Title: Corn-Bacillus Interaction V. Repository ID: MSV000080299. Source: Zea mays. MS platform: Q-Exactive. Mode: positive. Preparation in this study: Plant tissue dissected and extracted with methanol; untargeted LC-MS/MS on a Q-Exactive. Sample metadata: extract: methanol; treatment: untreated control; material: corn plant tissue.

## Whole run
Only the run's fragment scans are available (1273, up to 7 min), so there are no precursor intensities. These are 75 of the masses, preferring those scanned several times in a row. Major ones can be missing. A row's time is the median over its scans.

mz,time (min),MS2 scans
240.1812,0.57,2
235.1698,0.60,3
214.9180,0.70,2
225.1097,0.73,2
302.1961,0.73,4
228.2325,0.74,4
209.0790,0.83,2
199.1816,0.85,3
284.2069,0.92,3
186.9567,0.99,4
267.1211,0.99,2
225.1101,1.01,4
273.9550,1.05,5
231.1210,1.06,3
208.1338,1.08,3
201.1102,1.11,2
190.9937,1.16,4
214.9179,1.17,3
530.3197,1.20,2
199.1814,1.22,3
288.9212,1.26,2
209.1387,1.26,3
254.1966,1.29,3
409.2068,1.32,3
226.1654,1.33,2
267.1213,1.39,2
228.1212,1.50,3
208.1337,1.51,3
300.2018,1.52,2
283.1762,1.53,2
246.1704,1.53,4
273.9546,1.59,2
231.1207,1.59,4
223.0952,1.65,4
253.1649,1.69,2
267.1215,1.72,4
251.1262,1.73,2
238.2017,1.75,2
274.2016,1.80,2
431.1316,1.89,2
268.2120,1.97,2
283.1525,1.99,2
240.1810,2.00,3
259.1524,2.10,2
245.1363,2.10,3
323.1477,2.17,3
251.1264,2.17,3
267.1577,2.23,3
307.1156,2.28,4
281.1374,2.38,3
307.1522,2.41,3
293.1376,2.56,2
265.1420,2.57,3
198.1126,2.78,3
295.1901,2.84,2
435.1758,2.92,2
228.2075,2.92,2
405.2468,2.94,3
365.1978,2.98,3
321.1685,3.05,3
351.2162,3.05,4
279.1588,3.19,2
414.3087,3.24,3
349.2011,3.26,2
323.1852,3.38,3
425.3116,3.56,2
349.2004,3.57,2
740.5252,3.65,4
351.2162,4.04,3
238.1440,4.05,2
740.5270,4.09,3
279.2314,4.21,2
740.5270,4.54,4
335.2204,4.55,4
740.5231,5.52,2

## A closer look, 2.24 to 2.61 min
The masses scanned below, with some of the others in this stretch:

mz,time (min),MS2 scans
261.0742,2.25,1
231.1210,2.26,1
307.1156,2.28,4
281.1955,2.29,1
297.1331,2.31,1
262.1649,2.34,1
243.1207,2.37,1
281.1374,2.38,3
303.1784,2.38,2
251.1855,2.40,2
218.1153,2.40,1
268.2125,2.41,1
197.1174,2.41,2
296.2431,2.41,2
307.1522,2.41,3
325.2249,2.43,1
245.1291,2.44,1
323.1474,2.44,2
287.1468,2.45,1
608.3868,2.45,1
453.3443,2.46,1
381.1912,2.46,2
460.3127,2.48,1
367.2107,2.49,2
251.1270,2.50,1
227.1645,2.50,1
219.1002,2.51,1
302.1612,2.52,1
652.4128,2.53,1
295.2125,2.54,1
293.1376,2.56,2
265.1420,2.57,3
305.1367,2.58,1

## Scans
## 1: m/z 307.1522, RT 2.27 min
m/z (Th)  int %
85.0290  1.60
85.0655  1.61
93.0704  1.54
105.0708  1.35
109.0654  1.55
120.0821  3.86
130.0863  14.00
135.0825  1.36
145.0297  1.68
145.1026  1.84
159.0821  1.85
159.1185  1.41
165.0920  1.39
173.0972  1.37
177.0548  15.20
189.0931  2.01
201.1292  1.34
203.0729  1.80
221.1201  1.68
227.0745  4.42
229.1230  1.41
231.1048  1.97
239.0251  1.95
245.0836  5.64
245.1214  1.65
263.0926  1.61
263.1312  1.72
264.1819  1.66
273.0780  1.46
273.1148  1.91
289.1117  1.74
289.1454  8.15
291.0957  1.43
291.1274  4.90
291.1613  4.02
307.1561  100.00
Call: Low-mass fragments fit 105.0708 C8H9+, 93.0704 C7H9+, 85.0290 C4H5O2+.

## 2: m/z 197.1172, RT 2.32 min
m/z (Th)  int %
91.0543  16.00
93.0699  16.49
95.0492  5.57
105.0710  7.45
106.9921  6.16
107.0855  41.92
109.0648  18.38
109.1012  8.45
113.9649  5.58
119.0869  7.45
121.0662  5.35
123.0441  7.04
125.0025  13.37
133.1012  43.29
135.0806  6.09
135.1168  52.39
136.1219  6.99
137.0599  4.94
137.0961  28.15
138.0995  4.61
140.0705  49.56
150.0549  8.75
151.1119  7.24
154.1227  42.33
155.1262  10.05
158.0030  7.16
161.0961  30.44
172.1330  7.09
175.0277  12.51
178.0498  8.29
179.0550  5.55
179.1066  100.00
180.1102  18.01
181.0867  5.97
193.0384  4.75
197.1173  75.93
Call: Likely Loliolide, CC1(C)CC(O)CC2(C)OC(=O)C=C12 (C11H16O3, [M+H]+). (p = 0.80).
Peak assignments: m/z 91.0543 C7H7+; m/z 93.0699 C7H9+; m/z 95.0492 C6H7O+; m/z 105.0710 C8H9+ (C3H8O3 lost); m/z 107.0855 C8H11+ (C3H6O3 lost); m/z 109.0648 C7H9O+ (C4H8O2 lost); m/z 109.1012 C8H13+ (C3H4O3 lost); m/z 119.0869 C9H11+ (C2H6O3 lost); m/z 121.0662 C8H9O+ (C3H8O2 lost); m/z 123.0441 C7H7O2+ (C4H10O lost); m/z 133.1012 C10H13+ (CH2O2 + H2O lost); m/z 135.0806 C9H11O+ (C2H6O2 lost); m/z 135.1168 C10H15+ (CH2O3 lost); m/z 137.0599 C8H9O2+ (C3H8O lost); m/z 137.0961 C9H13O+ (C2H4O2 lost); m/z 151.1119 C10H15O+ (CH2O2 lost); m/z 161.0961 C11H13O+ (2 H2O lost); m/z 179.1066 C11H15O2+ (H2O lost); m/z 181.0867 C10H13O3+ (CH4 lost); m/z 197.1173 C11H17O3+ (precursor)
Candidates for C11H16O3 [M+H]+, with the chance of each: Loliolide, CC1(C)CC(O)CC2(C)OC(=O)C=C12, p=80%; none of these, p=20%

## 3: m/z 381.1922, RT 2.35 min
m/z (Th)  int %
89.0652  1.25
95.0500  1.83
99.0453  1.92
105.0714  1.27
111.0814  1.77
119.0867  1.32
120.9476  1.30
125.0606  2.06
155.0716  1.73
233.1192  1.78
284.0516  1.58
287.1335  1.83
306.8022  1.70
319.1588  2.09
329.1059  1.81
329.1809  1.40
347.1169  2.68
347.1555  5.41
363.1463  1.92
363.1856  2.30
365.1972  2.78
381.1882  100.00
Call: Low-mass fragments fit 125.0606 C7H9O2+, 119.0867 C9H11+, 111.0814 C7H11O+, 99.0453 C5H7O2+, 95.0500 C6H7O+.

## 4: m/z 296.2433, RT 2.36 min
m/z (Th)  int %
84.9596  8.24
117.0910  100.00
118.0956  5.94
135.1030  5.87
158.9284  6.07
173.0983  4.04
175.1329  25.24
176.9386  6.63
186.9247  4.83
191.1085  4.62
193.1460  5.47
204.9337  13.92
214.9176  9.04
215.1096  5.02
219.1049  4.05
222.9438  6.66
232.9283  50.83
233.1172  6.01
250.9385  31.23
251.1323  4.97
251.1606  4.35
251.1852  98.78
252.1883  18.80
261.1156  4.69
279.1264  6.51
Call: Reads as inorganic or metal-containing ion. A better scan would help confirm this. (p = 0.78)

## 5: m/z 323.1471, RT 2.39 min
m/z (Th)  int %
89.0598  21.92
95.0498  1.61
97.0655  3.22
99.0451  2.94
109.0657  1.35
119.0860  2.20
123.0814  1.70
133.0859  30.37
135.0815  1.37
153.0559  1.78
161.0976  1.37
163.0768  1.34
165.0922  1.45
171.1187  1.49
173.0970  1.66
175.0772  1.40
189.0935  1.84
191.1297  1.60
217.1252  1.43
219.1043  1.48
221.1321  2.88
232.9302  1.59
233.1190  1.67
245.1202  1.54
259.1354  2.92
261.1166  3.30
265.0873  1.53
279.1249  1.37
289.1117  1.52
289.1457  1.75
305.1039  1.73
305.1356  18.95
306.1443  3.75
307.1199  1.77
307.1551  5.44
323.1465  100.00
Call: Likely formula C15H24O6 ([M+Na]+, ion C15H24NaO6+). (p = 0.73).
Peak assignments: m/z 89.0598 C4H9O2+; m/z 95.0498 C6H7O+; m/z 97.0655 C6H9O+; m/z 99.0451 C5H7O2+; m/z 109.0657 C7H9O+; m/z 119.0860 C9H11+; m/z 123.0814 C8H11O+; m/z 133.0859 C6H13O3+; m/z 135.0815 C9H11O+; m/z 153.0559 C8H9O3+; m/z 165.0922 C10H13O2+; m/z 173.0970 C12H13O+; m/z 233.1190 C14H17O3+; m/z 305.1356 C15H22NaO5+ (H2O lost); m/z 323.1465 C15H24NaO6+ (precursor)

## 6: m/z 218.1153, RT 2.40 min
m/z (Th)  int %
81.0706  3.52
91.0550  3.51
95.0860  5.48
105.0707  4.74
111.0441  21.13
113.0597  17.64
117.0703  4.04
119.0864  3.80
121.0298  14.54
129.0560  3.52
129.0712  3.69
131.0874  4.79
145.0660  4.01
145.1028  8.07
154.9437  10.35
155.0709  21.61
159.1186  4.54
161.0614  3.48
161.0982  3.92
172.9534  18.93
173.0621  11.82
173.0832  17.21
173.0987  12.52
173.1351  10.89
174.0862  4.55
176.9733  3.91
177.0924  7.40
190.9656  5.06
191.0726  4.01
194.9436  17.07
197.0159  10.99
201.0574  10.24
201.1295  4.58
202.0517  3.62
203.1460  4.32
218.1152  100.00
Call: Best ion formula, uncertain: C11H17NNaO2+. A better scan would help confirm this.

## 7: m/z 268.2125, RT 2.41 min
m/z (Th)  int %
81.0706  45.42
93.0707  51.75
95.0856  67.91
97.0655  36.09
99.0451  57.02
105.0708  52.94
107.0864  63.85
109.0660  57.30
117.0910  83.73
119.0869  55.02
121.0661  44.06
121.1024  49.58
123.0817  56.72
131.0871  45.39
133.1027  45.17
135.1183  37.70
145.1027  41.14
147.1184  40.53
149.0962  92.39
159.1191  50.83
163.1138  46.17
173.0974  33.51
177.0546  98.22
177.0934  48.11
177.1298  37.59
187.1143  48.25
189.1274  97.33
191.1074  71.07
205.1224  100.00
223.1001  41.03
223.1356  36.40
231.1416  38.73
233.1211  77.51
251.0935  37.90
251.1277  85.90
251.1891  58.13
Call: Ion formula C12H30NO5+; adduct and structure open. Another ion of the same compound would help confirm this. Some main peaks are unassigned, so the spectrum may be mixed.

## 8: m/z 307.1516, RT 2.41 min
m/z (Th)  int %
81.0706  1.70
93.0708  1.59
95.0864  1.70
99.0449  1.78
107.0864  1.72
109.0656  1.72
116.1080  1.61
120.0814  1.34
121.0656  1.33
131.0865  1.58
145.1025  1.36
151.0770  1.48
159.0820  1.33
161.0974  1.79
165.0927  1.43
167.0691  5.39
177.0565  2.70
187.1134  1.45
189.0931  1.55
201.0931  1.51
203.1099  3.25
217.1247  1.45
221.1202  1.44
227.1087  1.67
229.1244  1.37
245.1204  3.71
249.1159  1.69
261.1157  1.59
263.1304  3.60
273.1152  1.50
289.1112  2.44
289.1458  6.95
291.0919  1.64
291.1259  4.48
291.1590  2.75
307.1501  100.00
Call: Low-mass fragments fit 145.1025 C11H13+, 131.0865 C10H11+, 121.0656 C8H9O+, 120.0814 C8H10N+, 116.1080 C6H14NO+, 109.0656 C7H9O+, 107.0864 C8H11+, 99.0449 C5H7O2+, 95.0864 C7H11+, 93.0708 C7H9+, 81.0706 C6H9+.

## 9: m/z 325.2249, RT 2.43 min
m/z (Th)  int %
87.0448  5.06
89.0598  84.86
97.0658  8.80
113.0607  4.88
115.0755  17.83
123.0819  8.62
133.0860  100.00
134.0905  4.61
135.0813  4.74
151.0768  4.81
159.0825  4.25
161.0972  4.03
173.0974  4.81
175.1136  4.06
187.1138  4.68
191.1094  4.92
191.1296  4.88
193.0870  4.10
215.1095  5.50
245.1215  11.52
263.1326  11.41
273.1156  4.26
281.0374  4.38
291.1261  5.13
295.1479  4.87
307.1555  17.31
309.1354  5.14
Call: Best ion formula, uncertain: C15H33O7+. Another ion of the same compound would help confirm this. (p = 0.58).
Peak assignments: m/z 87.0448 C4H7O2+; m/z 89.0598 C4H9O2+; m/z 97.0658 C6H9O+; m/z 113.0607 C6H9O2+; m/z 115.0755 C6H11O2+; m/z 133.0860 C6H13O3+; m/z 135.0813 C9H11O+; m/z 161.0972 C11H13O+; m/z 173.0974 C12H13O+

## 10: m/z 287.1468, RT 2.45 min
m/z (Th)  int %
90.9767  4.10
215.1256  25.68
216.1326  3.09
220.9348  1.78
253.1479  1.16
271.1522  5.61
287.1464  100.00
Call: Likely formula C12H24O6 ([M+Na]+, ion C12H24NaO6+). (p = 0.96).
Peak assignments: m/z 215.1256 C9H20NaO4+ (C3H4O2 lost); m/z 287.1464 C12H24NaO6+ (precursor)

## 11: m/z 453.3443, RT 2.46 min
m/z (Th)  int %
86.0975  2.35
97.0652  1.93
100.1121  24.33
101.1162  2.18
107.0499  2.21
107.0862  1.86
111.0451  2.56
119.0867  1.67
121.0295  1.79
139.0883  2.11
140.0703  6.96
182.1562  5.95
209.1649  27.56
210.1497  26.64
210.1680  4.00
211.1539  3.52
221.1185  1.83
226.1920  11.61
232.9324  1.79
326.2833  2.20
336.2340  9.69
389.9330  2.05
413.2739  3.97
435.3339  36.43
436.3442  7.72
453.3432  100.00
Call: Ion formula C24H45N4O4+; adduct and structure open. (p = 1.00). Likely class: Lactams.
Peak assignments: m/z 86.0975 C5H12N+; m/z 97.0652 C6H9O+; m/z 100.1121 C6H14N+; m/z 107.0499 C7H7O+; m/z 107.0862 C8H11+; m/z 111.0451 C6H7O2+; m/z 119.0867 C9H11+; m/z 121.0295 C7H5O2+; m/z 140.0703 C7H10NO2+; m/z 209.1649 C12H21N2O+; m/z 210.1497 C12H20NO2+; m/z 221.1185 C13H17O3+; m/z 226.1920 C12H24N3O+; m/z 326.2833 C23H36N+; m/z 435.3339 C24H43N4O3+ (H2O lost); m/z 453.3432 C24H45N4O4+ (precursor)

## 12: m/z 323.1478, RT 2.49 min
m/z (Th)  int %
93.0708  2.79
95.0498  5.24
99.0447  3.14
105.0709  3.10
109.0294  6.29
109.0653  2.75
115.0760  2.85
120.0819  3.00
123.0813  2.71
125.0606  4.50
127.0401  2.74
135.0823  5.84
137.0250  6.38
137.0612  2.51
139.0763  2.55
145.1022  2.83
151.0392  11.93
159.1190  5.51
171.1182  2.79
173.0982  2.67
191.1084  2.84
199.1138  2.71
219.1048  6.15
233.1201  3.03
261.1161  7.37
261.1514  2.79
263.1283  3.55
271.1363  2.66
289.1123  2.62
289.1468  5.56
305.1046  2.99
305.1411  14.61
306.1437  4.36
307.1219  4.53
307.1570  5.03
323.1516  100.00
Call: Losses from the precursor: C2H4O2 to 263.1283. Low-mass fragments fit 145.1022 C11H13+, 125.0606 C7H9O2+, 123.0813 C8H11O+, 120.0819 C8H10N+, 109.0294 C6H5O2+, 105.0709 C8H9+, 93.0708 C7H9+.

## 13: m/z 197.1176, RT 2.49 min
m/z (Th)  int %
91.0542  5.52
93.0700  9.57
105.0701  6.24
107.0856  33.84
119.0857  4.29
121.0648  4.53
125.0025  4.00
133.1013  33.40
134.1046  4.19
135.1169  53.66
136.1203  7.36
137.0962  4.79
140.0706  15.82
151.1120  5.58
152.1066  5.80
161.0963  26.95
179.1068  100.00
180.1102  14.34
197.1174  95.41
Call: Loliolide, C11H16O3, [M+H]+, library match (level 2). SMILES C1C(O)CC(C)(C)C2=CC(=O)OC12C. (Benzofurans).
Peak assignments: m/z 91.0542 C7H7+; m/z 93.0700 C7H9+; m/z 105.0701 C8H9+ (C3H8O3 lost); m/z 107.0856 C8H11+ (C3H6O3 lost); m/z 119.0857 C9H11+ (C2H6O3 lost); m/z 121.0648 C8H9O+ (C3H8O2 lost); m/z 133.1013 C10H13+ (CH2O2 + H2O lost); m/z 135.1169 C10H15+ (CH2O3 lost); m/z 137.0962 C9H13O+ (C2H4O2 lost); m/z 151.1120 C10H15O+ (CH2O2 lost); m/z 161.0963 C11H13O+ (2 H2O lost); m/z 179.1068 C11H15O2+ (H2O lost); m/z 197.1174 C11H17O3+ (precursor)

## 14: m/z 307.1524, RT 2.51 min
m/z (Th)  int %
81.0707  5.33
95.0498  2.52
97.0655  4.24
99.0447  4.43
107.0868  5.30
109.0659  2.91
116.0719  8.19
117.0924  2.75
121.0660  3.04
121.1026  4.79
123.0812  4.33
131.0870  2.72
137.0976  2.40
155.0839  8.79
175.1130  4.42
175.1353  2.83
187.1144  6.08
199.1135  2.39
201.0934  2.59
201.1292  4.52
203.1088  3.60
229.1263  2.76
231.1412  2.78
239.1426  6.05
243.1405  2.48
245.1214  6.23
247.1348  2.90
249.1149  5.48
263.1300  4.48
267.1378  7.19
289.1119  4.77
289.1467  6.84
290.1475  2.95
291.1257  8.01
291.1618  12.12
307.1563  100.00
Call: Low-mass fragments fit 123.0812 C8H11O+, 121.0660 C8H9O+, 117.0924 C6H13O2+, 116.0719 C5H10NO2+, 109.0659 C7H9O+, 107.0868 C8H11+, 81.0707 C6H9+.

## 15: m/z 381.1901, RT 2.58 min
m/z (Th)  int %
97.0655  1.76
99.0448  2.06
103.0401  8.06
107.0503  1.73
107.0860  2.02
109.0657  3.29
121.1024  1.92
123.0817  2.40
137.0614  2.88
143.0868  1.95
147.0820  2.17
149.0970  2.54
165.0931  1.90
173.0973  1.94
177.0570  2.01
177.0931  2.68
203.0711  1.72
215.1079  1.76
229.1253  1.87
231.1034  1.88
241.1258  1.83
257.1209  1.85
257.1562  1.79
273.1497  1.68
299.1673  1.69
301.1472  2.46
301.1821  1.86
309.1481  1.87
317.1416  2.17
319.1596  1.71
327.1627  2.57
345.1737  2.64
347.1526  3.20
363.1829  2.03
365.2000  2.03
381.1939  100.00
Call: Best ion formula, uncertain: C20H29O7+. (p = 0.61).
Peak assignments: m/z 97.0655 C6H9O+; m/z 99.0448 C5H7O2+; m/z 103.0401 C4H7O3+; m/z 107.0503 C7H7O+; m/z 107.0860 C8H11+; m/z 109.0657 C7H9O+; m/z 121.1024 C9H13+; m/z 123.0817 C8H11O+; m/z 143.0868 C11H11+; m/z 149.0970 C10H13O+; m/z 173.0973 C12H13O+; m/z 203.0711 C12H11O3+; m/z 215.1079 C14H15O2+; m/z 231.1034 C14H15O3+; m/z 273.1497 C17H21O3+; m/z 301.1821 C19H25O3+ (CH4O4 lost); m/z 309.1481 C20H21O3+; m/z 363.1829 C20H27O6+ (H2O lost); m/z 381.1939 C20H29O7+ (precursor)

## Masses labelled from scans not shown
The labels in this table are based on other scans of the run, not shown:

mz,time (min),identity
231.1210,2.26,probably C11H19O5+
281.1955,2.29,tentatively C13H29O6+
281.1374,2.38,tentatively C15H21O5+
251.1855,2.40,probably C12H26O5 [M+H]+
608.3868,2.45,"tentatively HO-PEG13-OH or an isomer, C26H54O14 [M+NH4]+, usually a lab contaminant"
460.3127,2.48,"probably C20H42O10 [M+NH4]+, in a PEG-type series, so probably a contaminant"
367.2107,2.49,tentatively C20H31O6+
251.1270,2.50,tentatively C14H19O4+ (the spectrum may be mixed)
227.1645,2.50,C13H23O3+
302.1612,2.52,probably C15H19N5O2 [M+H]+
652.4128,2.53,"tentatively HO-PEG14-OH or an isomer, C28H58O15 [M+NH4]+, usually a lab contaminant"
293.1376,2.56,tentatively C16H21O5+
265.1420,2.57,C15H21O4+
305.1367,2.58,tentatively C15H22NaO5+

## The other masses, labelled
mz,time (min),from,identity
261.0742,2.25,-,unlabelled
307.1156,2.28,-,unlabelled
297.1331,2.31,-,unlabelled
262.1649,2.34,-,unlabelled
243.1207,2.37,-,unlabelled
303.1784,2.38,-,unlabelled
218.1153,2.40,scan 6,tentatively C11H17NNaO2+
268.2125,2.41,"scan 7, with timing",probably [M+NH4]+ of the molecule that gives 251.1855 (C12H26O5)
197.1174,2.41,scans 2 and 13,"likely Loliolide, C11H16O3 [M+H]+"
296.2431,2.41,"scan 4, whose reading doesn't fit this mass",unlabelled
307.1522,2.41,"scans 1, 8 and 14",unlabelled
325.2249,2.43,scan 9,tentatively C15H33O7+
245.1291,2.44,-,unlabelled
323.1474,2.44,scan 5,probably C15H24O6 [M+Na]+
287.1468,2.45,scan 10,probably C12H24O6 [M+Na]+
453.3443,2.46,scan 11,C24H45N4O4+
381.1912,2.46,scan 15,tentatively C20H29O7+
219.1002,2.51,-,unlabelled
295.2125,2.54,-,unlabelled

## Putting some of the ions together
- At 2.40 min, 2 masses probably come from one molecule, C12H26O5: 251.1855 [M+H]+ and 268.2125 [M+NH4]+.